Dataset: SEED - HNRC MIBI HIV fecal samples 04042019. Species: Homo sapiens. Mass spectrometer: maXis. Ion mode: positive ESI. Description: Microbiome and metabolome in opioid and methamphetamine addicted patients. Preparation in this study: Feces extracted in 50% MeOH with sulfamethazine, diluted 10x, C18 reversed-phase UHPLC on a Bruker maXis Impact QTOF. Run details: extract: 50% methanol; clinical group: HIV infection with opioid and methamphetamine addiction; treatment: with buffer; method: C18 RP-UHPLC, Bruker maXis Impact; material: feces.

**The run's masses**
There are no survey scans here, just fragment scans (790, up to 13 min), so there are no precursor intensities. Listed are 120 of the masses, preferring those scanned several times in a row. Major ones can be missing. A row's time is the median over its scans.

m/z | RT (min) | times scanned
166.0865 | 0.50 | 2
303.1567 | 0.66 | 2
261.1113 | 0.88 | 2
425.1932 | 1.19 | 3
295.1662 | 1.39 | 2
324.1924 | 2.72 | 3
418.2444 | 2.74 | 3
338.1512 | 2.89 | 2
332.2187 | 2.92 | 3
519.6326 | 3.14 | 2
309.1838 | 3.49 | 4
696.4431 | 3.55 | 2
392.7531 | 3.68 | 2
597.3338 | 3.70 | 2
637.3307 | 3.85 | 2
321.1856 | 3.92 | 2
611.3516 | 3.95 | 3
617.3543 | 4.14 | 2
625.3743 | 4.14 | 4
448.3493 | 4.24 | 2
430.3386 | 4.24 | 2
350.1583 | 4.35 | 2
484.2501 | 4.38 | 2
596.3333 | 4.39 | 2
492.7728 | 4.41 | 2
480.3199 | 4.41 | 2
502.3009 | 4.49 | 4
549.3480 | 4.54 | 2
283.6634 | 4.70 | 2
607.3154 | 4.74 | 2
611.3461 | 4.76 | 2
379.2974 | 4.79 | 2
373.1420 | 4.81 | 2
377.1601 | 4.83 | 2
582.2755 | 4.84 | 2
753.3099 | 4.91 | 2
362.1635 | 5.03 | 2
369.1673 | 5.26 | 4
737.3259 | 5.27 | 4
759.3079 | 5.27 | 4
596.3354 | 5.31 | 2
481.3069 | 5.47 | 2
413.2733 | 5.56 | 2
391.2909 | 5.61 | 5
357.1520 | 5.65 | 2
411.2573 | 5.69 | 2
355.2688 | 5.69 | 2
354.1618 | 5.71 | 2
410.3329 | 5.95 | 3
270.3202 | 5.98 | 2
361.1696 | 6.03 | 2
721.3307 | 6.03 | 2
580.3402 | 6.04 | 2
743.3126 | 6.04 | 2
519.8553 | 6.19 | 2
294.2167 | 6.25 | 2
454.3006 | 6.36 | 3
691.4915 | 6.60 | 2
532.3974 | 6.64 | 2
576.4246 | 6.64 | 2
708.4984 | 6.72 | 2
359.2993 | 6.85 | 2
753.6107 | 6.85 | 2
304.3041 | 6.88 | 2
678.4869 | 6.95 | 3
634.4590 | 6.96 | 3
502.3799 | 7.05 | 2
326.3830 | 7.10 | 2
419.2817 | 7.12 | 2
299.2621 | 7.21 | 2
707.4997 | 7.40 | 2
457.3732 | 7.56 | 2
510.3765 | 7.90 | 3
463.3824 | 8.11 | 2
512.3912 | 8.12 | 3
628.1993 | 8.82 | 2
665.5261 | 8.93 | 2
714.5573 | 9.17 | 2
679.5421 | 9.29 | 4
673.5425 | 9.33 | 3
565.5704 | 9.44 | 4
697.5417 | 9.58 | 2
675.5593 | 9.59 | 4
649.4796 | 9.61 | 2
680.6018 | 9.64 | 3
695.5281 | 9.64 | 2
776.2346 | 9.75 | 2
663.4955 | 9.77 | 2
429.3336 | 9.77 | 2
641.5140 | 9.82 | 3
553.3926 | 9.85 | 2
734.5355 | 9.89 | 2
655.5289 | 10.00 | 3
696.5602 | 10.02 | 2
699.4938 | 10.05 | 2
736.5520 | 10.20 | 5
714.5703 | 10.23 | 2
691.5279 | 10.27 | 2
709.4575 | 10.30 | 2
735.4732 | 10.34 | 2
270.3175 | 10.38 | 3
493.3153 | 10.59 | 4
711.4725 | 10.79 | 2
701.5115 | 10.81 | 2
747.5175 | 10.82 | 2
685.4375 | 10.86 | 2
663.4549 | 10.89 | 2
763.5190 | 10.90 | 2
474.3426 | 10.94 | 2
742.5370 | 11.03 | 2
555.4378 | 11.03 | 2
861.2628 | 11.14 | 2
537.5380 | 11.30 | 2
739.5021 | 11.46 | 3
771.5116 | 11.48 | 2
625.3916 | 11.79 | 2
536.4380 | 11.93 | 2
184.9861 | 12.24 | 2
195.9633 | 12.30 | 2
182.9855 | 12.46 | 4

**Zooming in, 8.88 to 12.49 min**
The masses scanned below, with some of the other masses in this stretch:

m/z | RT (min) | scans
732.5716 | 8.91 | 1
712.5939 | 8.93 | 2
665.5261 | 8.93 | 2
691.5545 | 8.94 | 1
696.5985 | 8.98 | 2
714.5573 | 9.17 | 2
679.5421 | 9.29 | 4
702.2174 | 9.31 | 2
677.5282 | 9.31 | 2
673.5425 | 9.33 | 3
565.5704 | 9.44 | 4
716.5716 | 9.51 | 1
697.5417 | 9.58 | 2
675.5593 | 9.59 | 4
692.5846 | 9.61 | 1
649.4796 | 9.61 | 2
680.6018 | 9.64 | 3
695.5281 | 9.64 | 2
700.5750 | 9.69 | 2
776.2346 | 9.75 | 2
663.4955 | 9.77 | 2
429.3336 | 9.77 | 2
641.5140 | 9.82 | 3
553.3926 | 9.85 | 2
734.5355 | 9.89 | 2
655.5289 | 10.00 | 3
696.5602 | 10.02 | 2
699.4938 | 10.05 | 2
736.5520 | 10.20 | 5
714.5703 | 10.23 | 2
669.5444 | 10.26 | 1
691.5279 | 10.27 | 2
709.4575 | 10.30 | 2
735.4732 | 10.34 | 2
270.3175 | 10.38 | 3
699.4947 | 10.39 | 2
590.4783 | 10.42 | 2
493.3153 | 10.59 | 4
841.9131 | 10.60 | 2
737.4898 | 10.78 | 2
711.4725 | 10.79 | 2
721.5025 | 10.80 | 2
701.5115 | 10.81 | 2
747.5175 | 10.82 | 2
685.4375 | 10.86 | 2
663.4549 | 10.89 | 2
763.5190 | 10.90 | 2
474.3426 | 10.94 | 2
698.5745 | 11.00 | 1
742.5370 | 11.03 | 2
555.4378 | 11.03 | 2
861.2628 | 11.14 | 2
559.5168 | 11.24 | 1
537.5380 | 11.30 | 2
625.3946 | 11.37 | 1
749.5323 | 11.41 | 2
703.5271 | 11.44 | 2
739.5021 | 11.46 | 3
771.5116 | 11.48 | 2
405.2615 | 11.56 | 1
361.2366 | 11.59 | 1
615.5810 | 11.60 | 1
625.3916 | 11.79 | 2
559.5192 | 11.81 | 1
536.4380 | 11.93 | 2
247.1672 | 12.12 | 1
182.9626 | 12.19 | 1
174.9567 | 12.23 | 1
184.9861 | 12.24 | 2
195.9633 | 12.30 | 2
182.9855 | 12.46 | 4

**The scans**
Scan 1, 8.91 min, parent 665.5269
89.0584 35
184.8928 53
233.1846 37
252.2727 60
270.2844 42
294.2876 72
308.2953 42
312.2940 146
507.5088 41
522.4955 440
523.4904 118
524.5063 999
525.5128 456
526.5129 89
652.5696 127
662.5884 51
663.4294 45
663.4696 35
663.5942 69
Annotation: Tentatively the lipid PE-Cer 33:0;O3 (C35H73N2O7P, [M+H]+). Estimated probability 0.56.
Peak formulas, by exact mass: m/z 308.2953 C20H38NO+ | m/z 312.2940 C19H38NO2+ | m/z 524.5063 C33H66NO3+

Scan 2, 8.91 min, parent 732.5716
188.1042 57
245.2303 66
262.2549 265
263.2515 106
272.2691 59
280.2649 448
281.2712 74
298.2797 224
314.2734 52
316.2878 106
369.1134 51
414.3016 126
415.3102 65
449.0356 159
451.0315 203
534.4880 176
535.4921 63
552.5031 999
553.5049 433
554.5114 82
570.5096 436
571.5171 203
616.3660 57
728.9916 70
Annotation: Ion C40H78NO10+, likely [M+H]+ of C40H77NO10; structure open. Estimated probability 0.96. Class: Sphingolipids.
Peak formulas, by exact mass: m/z 262.2549 C18H32N+ | m/z 280.2649 C18H34NO+ | m/z 316.2878 C18H38NO3+ | m/z 415.3102 C23H43O6+ | m/z 534.4880 C34H64NO3+ | m/z 552.5031 C34H66NO4+ | m/z 570.5096 C34H68NO5+

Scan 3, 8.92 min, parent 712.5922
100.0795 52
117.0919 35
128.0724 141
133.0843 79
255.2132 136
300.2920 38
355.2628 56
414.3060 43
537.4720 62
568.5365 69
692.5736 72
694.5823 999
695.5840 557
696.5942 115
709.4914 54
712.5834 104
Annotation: Neutral losses: H2O to 694.5823. Candidate ion formulas, none certain: C45H78NO5+, score 0.85. Top candidate: [M+H]+ of C45H77NO5. Assuming C45H78NO5+: assigned ions: 694.5823 C45H76NO4+, 568.5365 C35H70NO4+, 537.4720 C37H61O2+, 355.2628 C24H35O2+, 255.2132 C19H27+, 128.0724 C6H10NO2+.

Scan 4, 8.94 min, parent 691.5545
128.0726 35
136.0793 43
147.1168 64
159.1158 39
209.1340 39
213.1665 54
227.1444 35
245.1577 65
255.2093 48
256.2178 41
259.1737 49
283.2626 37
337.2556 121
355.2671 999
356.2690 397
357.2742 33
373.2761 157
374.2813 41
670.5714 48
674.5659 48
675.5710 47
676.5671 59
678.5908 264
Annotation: Ion C42H75O7+, likely [M+H]+ of C42H74O7; structure open. Estimated probability 0.81.
Structure candidates for C42H74O7 [M+H]+, most likely first: CCCCCCC(O)CCCCCCCCCCC(=O)OC1CCC2(C)C(C1)CC(O)C1C2CC(O)C2(C)C(C(C)CCC(=O)O)CCC12 (in silico), p=17% | CCCCCCC(CCCCCCCCCCC(=O)O)OC(=O)CCC(C)C1CCC2C3C(O)CC4CC(O)CCC4(C)C3CC(O)C12C (in silico), p=4% | not listed, p=79%
Peak formulas, by exact mass: m/z 147.1168 C11H15+ | m/z 213.1665 C16H21+ | m/z 337.2556 C24H33O+ | m/z 355.2671 C24H35O2+ | m/z 373.2761 C24H37O3+

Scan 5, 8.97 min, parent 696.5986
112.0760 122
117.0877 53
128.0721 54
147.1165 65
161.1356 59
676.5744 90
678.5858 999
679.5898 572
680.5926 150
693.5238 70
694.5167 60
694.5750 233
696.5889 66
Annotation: Reads as inorganic or metal-containing ion. Estimated probability 0.80.

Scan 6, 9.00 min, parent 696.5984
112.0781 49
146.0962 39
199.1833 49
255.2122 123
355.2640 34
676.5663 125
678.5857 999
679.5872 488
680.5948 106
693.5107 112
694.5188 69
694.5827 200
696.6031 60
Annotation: Reads as inorganic or metal-containing ion. Estimated probability 0.80.

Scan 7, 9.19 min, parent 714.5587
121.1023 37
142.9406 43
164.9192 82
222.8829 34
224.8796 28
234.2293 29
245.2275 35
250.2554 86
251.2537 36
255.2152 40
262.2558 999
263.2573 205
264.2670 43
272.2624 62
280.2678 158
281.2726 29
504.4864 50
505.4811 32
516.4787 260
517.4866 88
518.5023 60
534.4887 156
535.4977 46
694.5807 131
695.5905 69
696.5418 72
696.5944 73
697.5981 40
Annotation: Tentatively the lipid HexCer 34:2;O3 (C40H75NO9, [M+H]+). This scan alone may not settle the call. Estimated probability 0.90.
Peak formulas, by exact mass: m/z 250.2554 C17H32N+ | m/z 262.2558 C18H32N+ | m/z 516.4787 C34H62NO2+ | m/z 517.4866 C31H65O5+ | m/z 534.4887 C34H64NO3+ | m/z 696.5418 C40H74NO8+

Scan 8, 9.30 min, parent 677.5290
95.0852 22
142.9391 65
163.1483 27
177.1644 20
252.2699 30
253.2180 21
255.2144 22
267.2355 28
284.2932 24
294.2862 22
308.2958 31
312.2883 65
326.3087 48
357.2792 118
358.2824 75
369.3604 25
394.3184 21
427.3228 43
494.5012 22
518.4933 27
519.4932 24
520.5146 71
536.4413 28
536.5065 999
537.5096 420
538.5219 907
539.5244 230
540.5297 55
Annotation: Tentatively the lipid PE-Cer 34:1;O3 (C36H73N2O7P, [M+H]+). Estimated probability 0.60.
Peak formulas, by exact mass: m/z 312.2883 C19H38NO2+ | m/z 326.3087 C20H40NO2+ | m/z 520.5146 C34H66NO2+ | m/z 536.5065 C34H66NO3+ | m/z 538.5219 C34H68NO3+

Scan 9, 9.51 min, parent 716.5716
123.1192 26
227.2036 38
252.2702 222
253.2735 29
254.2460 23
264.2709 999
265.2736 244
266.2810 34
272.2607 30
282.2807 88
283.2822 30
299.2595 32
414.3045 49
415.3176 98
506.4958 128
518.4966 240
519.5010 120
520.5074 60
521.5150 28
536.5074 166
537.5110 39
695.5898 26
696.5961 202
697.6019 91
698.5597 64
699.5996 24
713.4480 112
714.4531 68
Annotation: Ion C40H78NO9+, likely [M+H]+ of C40H77NO9; structure open. Estimated probability 0.97. Class: Sphingolipids.
Peak formulas, by exact mass: m/z 252.2702 C17H34N+ | m/z 264.2709 C18H34N+ | m/z 282.2807 C18H36NO+ | m/z 506.4958 C33H64NO2+ | m/z 518.4966 C34H64NO2+ | m/z 520.5074 C34H66NO2+ | m/z 536.5074 C34H66NO3+ | m/z 698.5597 C40H76NO8+

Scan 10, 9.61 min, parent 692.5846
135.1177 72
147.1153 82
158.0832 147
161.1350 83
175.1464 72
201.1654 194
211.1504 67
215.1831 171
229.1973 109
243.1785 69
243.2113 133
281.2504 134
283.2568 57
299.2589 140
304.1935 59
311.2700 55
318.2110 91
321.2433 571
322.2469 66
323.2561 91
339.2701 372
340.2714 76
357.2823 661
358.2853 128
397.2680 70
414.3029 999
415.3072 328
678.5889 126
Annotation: Best ion formula, uncertain: C42H78NO6+. Estimated probability 0.57.
Peak formulas, by exact mass: m/z 135.1177 C10H15+ | m/z 158.0832 C7H12NO3+ | m/z 201.1654 C15H21+ | m/z 211.1504 C16H19+ | m/z 229.1973 C17H25+ | m/z 243.2113 C18H27+ | m/z 281.2504 C18H33O2+ | m/z 299.2589 C18H35O3+ | m/z 304.1935 C18H26NO3+ | m/z 321.2433 C20H33O3+ | m/z 339.2701 C24H35O+ | m/z 357.2823 C24H37O2+

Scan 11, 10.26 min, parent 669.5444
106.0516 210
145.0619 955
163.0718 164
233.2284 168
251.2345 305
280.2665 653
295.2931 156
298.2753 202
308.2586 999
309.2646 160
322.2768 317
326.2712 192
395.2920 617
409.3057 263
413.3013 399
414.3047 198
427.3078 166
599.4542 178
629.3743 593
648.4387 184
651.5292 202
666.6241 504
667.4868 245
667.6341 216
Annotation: Ion C38H73N2O7+, likely [M+H]+ of C38H72N2O7; structure open. Estimated probability 0.96. Class: Carboxylic acids and derivatives.
Structure candidates for C38H72N2O7 [M+H]+, most likely first: CCCCCCCCCCCCCCCC(=O)OC(CCCCCCCC)CCCCCCCC(=O)NCC(=O)NC(CO)C(=O)O, p=20% | CC(C)CCCCCCCCCCCCC(=O)OC(CCCCCCCCCCCC(C)C)CC(=O)NCC(=O)NC(CO)C(=O)O (in silico), p=11% | CCCCCCCCCCCCCCC(=O)OC(CCCCCCCCC)CCCCCCCC(=O)NCC(=O)NC(CO)C(=O)O, p=6% | not listed, p=63%
Peak formulas, by exact mass: m/z 106.0516 C3H8NO3+ | m/z 145.0619 C5H9N2O3+ | m/z 163.0718 C5H11N2O4+ | m/z 233.2284 C17H29+ | m/z 280.2665 C18H34NO+ | m/z 298.2753 C18H36NO2+ | m/z 308.2586 C19H34NO2+ | m/z 322.2768 C20H36NO2+ | m/z 326.2712 C19H36NO3+ | m/z 395.2920 C22H39N2O4+ | m/z 413.3013 C22H41N2O5+ | m/z 427.3078 C24H43O6+ | m/z 651.5292 C38H71N2O6+

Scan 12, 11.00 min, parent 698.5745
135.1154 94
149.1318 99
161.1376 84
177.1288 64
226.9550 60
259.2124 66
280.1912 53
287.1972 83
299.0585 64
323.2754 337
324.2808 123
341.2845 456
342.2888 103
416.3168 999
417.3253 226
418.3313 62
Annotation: Tentatively CCCCCCCCC=CCCCCCCCC(=O)OC1CCC2(C)C(CCC3C2CCC2(C)C(C(C)CCC(=O)NCC(=O)O)CCC32)C1 or a related isomer (C44H75NO5, [M+H]+). Estimated probability 0.64. Class: Steroids and steroid derivatives.
Peak formulas, by exact mass: m/z 149.1318 C11H17+ | m/z 177.1288 C12H17O+ | m/z 280.1912 C16H26NO3+ | m/z 323.2754 C24H35+ | m/z 341.2845 C24H37O+ | m/z 416.3168 C26H42NO3+

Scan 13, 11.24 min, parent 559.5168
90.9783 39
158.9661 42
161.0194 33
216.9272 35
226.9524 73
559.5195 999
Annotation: Reads as inorganic or metal-containing ion. This scan alone may not settle the call. Estimated probability 0.77.

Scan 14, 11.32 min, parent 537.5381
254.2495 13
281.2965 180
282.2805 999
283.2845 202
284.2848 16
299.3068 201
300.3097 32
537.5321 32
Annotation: Tentatively N-[2-(hexadecanoylamino)ethyl]hexadecanamide, CCCCCCCCCCCCCCCC(=O)NCCNC(=O)CCCCCCCCCCCCCCC or a related isomer (C34H68N2O2, [M+H]+). Estimated probability 0.68. Class: Fatty Acyls.
Peak formulas, by exact mass: m/z 281.2965 C18H37N2+ | m/z 282.2805 C18H36NO+ | m/z 299.3068 C18H39N2O+ | m/z 537.5321 C34H69N2O2+ precursor

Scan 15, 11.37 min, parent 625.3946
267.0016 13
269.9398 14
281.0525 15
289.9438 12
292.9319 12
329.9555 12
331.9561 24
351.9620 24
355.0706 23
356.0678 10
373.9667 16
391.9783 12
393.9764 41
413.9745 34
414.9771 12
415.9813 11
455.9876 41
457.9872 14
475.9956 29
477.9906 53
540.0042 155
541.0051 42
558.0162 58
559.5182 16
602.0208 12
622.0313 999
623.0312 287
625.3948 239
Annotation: Composition C32H58NaO10+; not identified further. This ion alone may not settle the call. Much of the strong signal is not assigned to this ion.

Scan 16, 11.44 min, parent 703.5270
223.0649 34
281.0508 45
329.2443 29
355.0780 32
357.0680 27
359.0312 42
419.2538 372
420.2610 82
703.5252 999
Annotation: Best ion formula, uncertain: C39H72N2NaO7+. Estimated probability 0.55.
Structure candidates for C39H72N2O7 [M+Na]+, most likely first: CCCCCCC=CC(CCCCCCC(=O)NCC(=O)NC(CO)C(=O)O)OC(=O)CCCCCCCCCCCCCCCCC, p=43% | not listed, p=57%
Peak formulas, by exact mass: m/z 419.2538 C21H36N2NaO5+ | m/z 703.5252 C39H72N2NaO7+ precursor

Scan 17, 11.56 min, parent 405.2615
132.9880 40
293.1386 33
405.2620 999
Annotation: Best ion formula, uncertain: C22H38NaO5+. This scan alone may not settle the call.

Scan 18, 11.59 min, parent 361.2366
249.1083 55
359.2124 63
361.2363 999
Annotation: Composition C22H33O4+; not identified further. This scan alone may not settle the call.

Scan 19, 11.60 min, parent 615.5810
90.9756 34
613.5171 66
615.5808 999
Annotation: Reads as inorganic or metal-containing ion. Estimated probability 0.80.

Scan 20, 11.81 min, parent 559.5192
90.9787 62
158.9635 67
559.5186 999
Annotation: Reads as inorganic or metal-containing ion. This scan alone may not settle the call. Estimated probability 0.78.

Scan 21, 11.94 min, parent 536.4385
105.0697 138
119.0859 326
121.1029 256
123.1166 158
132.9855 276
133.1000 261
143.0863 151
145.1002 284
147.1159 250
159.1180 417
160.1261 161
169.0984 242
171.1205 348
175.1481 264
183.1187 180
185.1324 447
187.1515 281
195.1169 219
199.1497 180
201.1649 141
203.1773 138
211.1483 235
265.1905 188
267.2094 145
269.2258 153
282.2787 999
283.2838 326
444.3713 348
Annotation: By mass alone: 159.1180 C12H15+, 143.0863 C11H11+, 121.1029 C9H13+, 119.0859 C9H11+.

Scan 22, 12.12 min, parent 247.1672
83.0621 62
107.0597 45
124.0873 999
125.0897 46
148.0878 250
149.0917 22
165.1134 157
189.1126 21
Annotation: Best ion formula, uncertain: C12H19N6+. Estimated probability 0.74.
Peak formulas, by exact mass: m/z 83.0621 C4H7N2+ | m/z 107.0597 C6H7N2+ | m/z 124.0873 C6H10N3+ | m/z 148.0878 C8H10N3+ | m/z 165.1134 C8H13N4+

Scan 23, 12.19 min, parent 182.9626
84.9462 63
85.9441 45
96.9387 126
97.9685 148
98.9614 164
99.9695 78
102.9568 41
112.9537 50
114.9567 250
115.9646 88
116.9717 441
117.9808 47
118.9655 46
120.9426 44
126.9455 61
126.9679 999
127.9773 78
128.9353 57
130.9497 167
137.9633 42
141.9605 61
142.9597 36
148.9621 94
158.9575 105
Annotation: Reads as inorganic or metal-containing ion. Estimated probability 0.80.

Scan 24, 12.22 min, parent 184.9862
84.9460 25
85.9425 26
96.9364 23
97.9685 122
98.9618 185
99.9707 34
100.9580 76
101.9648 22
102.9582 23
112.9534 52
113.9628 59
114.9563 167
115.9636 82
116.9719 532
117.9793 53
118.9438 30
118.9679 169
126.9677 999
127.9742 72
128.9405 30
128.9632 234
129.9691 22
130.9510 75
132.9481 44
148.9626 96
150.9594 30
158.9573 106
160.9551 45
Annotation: Reads as inorganic or metal-containing ion. Estimated probability 0.80.

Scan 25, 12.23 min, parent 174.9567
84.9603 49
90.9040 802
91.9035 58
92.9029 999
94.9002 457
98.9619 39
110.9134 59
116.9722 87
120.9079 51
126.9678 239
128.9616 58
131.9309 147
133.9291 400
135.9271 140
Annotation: Reads as inorganic or metal-containing ion. Estimated probability 0.80.

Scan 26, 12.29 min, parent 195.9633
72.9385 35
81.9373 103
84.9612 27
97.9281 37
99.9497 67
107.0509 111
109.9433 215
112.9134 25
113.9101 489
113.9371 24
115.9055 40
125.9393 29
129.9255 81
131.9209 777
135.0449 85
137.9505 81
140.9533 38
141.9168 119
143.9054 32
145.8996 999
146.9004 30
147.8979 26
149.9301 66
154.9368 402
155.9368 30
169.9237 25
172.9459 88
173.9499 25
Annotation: Reads as inorganic or metal-containing ion. Estimated probability 0.80.

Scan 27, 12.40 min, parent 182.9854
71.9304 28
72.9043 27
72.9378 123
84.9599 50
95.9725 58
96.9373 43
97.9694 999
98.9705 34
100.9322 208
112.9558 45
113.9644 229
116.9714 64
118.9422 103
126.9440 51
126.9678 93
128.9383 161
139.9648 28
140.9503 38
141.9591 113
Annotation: Reads as inorganic or metal-containing ion. Estimated probability 0.80.

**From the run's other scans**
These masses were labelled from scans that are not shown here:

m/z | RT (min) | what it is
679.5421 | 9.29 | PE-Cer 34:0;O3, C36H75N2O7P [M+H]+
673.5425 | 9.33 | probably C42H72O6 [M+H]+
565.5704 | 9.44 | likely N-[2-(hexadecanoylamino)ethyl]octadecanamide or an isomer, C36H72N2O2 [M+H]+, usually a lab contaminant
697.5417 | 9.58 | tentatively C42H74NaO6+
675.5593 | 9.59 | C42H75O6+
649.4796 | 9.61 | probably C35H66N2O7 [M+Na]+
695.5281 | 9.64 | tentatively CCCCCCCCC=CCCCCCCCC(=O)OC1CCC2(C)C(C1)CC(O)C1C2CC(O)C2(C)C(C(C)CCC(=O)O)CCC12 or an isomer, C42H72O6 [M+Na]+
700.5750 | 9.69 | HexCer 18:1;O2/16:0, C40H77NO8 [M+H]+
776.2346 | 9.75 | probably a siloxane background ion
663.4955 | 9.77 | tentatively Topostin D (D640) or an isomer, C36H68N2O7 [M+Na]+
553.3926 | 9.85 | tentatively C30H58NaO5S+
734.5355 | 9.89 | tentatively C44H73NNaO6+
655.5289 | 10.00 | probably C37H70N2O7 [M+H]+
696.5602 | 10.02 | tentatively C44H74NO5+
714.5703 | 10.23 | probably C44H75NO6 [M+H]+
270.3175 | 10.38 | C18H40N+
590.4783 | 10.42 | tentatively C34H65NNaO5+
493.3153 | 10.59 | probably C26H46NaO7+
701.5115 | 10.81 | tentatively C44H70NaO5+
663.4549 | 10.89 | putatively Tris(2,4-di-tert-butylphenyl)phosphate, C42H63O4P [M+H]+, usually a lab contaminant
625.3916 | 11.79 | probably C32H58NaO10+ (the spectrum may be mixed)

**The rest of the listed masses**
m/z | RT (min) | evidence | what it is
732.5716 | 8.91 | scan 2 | probably C40H77NO10 [M+H]+
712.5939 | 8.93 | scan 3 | no label
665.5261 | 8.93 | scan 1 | tentatively PE-Cer 33:0;O3, C35H73N2O7P [M+H]+
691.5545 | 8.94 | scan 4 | probably C42H74O7 [M+H]+
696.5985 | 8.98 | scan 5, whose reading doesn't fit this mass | no label
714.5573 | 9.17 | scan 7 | tentatively HexCer 34:2;O3, C40H75NO9 [M+H]+
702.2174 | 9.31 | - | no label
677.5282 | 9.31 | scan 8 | tentatively PE-Cer 34:1;O3, C36H73N2O7P [M+H]+
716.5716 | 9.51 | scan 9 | probably C40H77NO9 [M+H]+
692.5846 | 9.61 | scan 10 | tentatively C42H78NO6+
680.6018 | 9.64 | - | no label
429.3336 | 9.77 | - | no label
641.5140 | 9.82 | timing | probably [M+H]+ of the molecule that gives 663.4955 (tentatively Topostin D (D640) or an isomer)
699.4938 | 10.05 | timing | probably [M+2Na-H]+ of the molecule that gives 655.5289 (C37H70N2O7)
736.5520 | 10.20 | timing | probably [M+Na]+ of the molecule that gives 714.5703 (C44H75NO6)
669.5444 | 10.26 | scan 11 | probably C38H72N2O7 [M+H]+
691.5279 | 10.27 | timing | probably [M+Na]+ of the molecule that gives 669.5444 (C38H72N2O7)
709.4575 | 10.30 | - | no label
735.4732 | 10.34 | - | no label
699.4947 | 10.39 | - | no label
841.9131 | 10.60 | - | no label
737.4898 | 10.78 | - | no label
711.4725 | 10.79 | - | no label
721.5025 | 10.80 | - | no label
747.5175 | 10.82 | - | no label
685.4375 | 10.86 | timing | probably [M+Na]+ of the molecule that gives 663.4549 (putatively Tris(2,4-di-tert-butylphenyl)phosphate), usually a lab contaminant
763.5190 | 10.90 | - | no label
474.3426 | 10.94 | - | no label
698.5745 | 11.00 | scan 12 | tentatively CCCCCCCCC=CCCCCCCCC(=O)OC1CCC2(C)C(CCC3C2CCC2(C)C(C(C)CCC(=O)NCC(=O)O)CCC32)C1 or an isomer, C44H75NO5 [M+H]+
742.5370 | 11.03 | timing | probably [M+2Na-H]+ of the molecule that gives 698.5745 (C44H75NO5)
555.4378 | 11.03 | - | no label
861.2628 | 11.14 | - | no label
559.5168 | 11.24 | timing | probably [M+Na]+ of the molecule that gives 537.5380 (tentatively N-[2-(hexadecanoylamino)ethyl]hexadecanamide or an isomer), usually a lab contaminant
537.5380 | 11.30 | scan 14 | tentatively N-[2-(hexadecanoylamino)ethyl]hexadecanamide or an isomer, C34H68N2O2 [M+H]+, usually a lab contaminant
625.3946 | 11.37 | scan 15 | probably C32H58NaO10+ (the spectrum may be mixed)
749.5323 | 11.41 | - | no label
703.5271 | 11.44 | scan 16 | tentatively C39H72N2NaO7+
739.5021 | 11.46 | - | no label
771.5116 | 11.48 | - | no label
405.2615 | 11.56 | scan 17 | tentatively C22H38NaO5+
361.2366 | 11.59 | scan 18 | probably C22H33O4+
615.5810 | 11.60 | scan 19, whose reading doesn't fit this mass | no label
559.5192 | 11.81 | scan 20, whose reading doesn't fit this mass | no label
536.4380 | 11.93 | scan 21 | no label
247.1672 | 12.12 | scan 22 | tentatively C12H19N6+
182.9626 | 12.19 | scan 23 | probably an inorganic or metal-containing ion
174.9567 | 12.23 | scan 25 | probably an inorganic or metal-containing ion
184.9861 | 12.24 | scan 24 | probably an inorganic or metal-containing ion
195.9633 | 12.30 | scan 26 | probably an inorganic or metal-containing ion
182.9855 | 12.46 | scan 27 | probably an inorganic or metal-containing ion

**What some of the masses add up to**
- At 9.77 min, 2 masses probably come from one molecule, tentatively Topostin D (D640) or an isomer (C36H68N2O7): 663.4955 [M+Na]+ and 641.5140 [M+H]+.
- At 10.00 min, 2 masses probably come from one molecule, C37H70N2O7: 655.5289 [M+H]+ and 699.4938 [M+2Na-H]+.
- At 10.23 min, 2 masses probably come from one molecule, C44H75NO6: 714.5703 [M+H]+ and 736.5520 [M+Na]+.
- At 10.26 min, 2 masses probably come from one molecule, C38H72N2O7: 669.5444 [M+H]+ and 691.5279 [M+Na]+.
- At 10.89 min, 2 masses probably come from one molecule, putatively Tris(2,4-di-tert-butylphenyl)phosphate (C42H63O4P), usually a lab contaminant: 663.4549 [M+H]+ and 685.4375 [M+Na]+.
- At 11.00 min, 2 masses probably come from one molecule, tentatively CCCCCCCCC=CCCCCCCCC(=O)OC1CCC2(C)C(CCC3C2CCC2(C)C(C(C)CCC(=O)NCC(=O)O)CCC32)C1 or an isomer (C44H75NO5): 698.5745 [M+H]+ and 742.5370 [M+2Na-H]+.
- At 11.30 min, 2 masses probably come from one molecule, tentatively N-[2-(hexadecanoylamino)ethyl]hexadecanamide or an isomer (C34H68N2O2), usually a lab contaminant: 537.5380 [M+H]+ and 559.5168 [M+Na]+.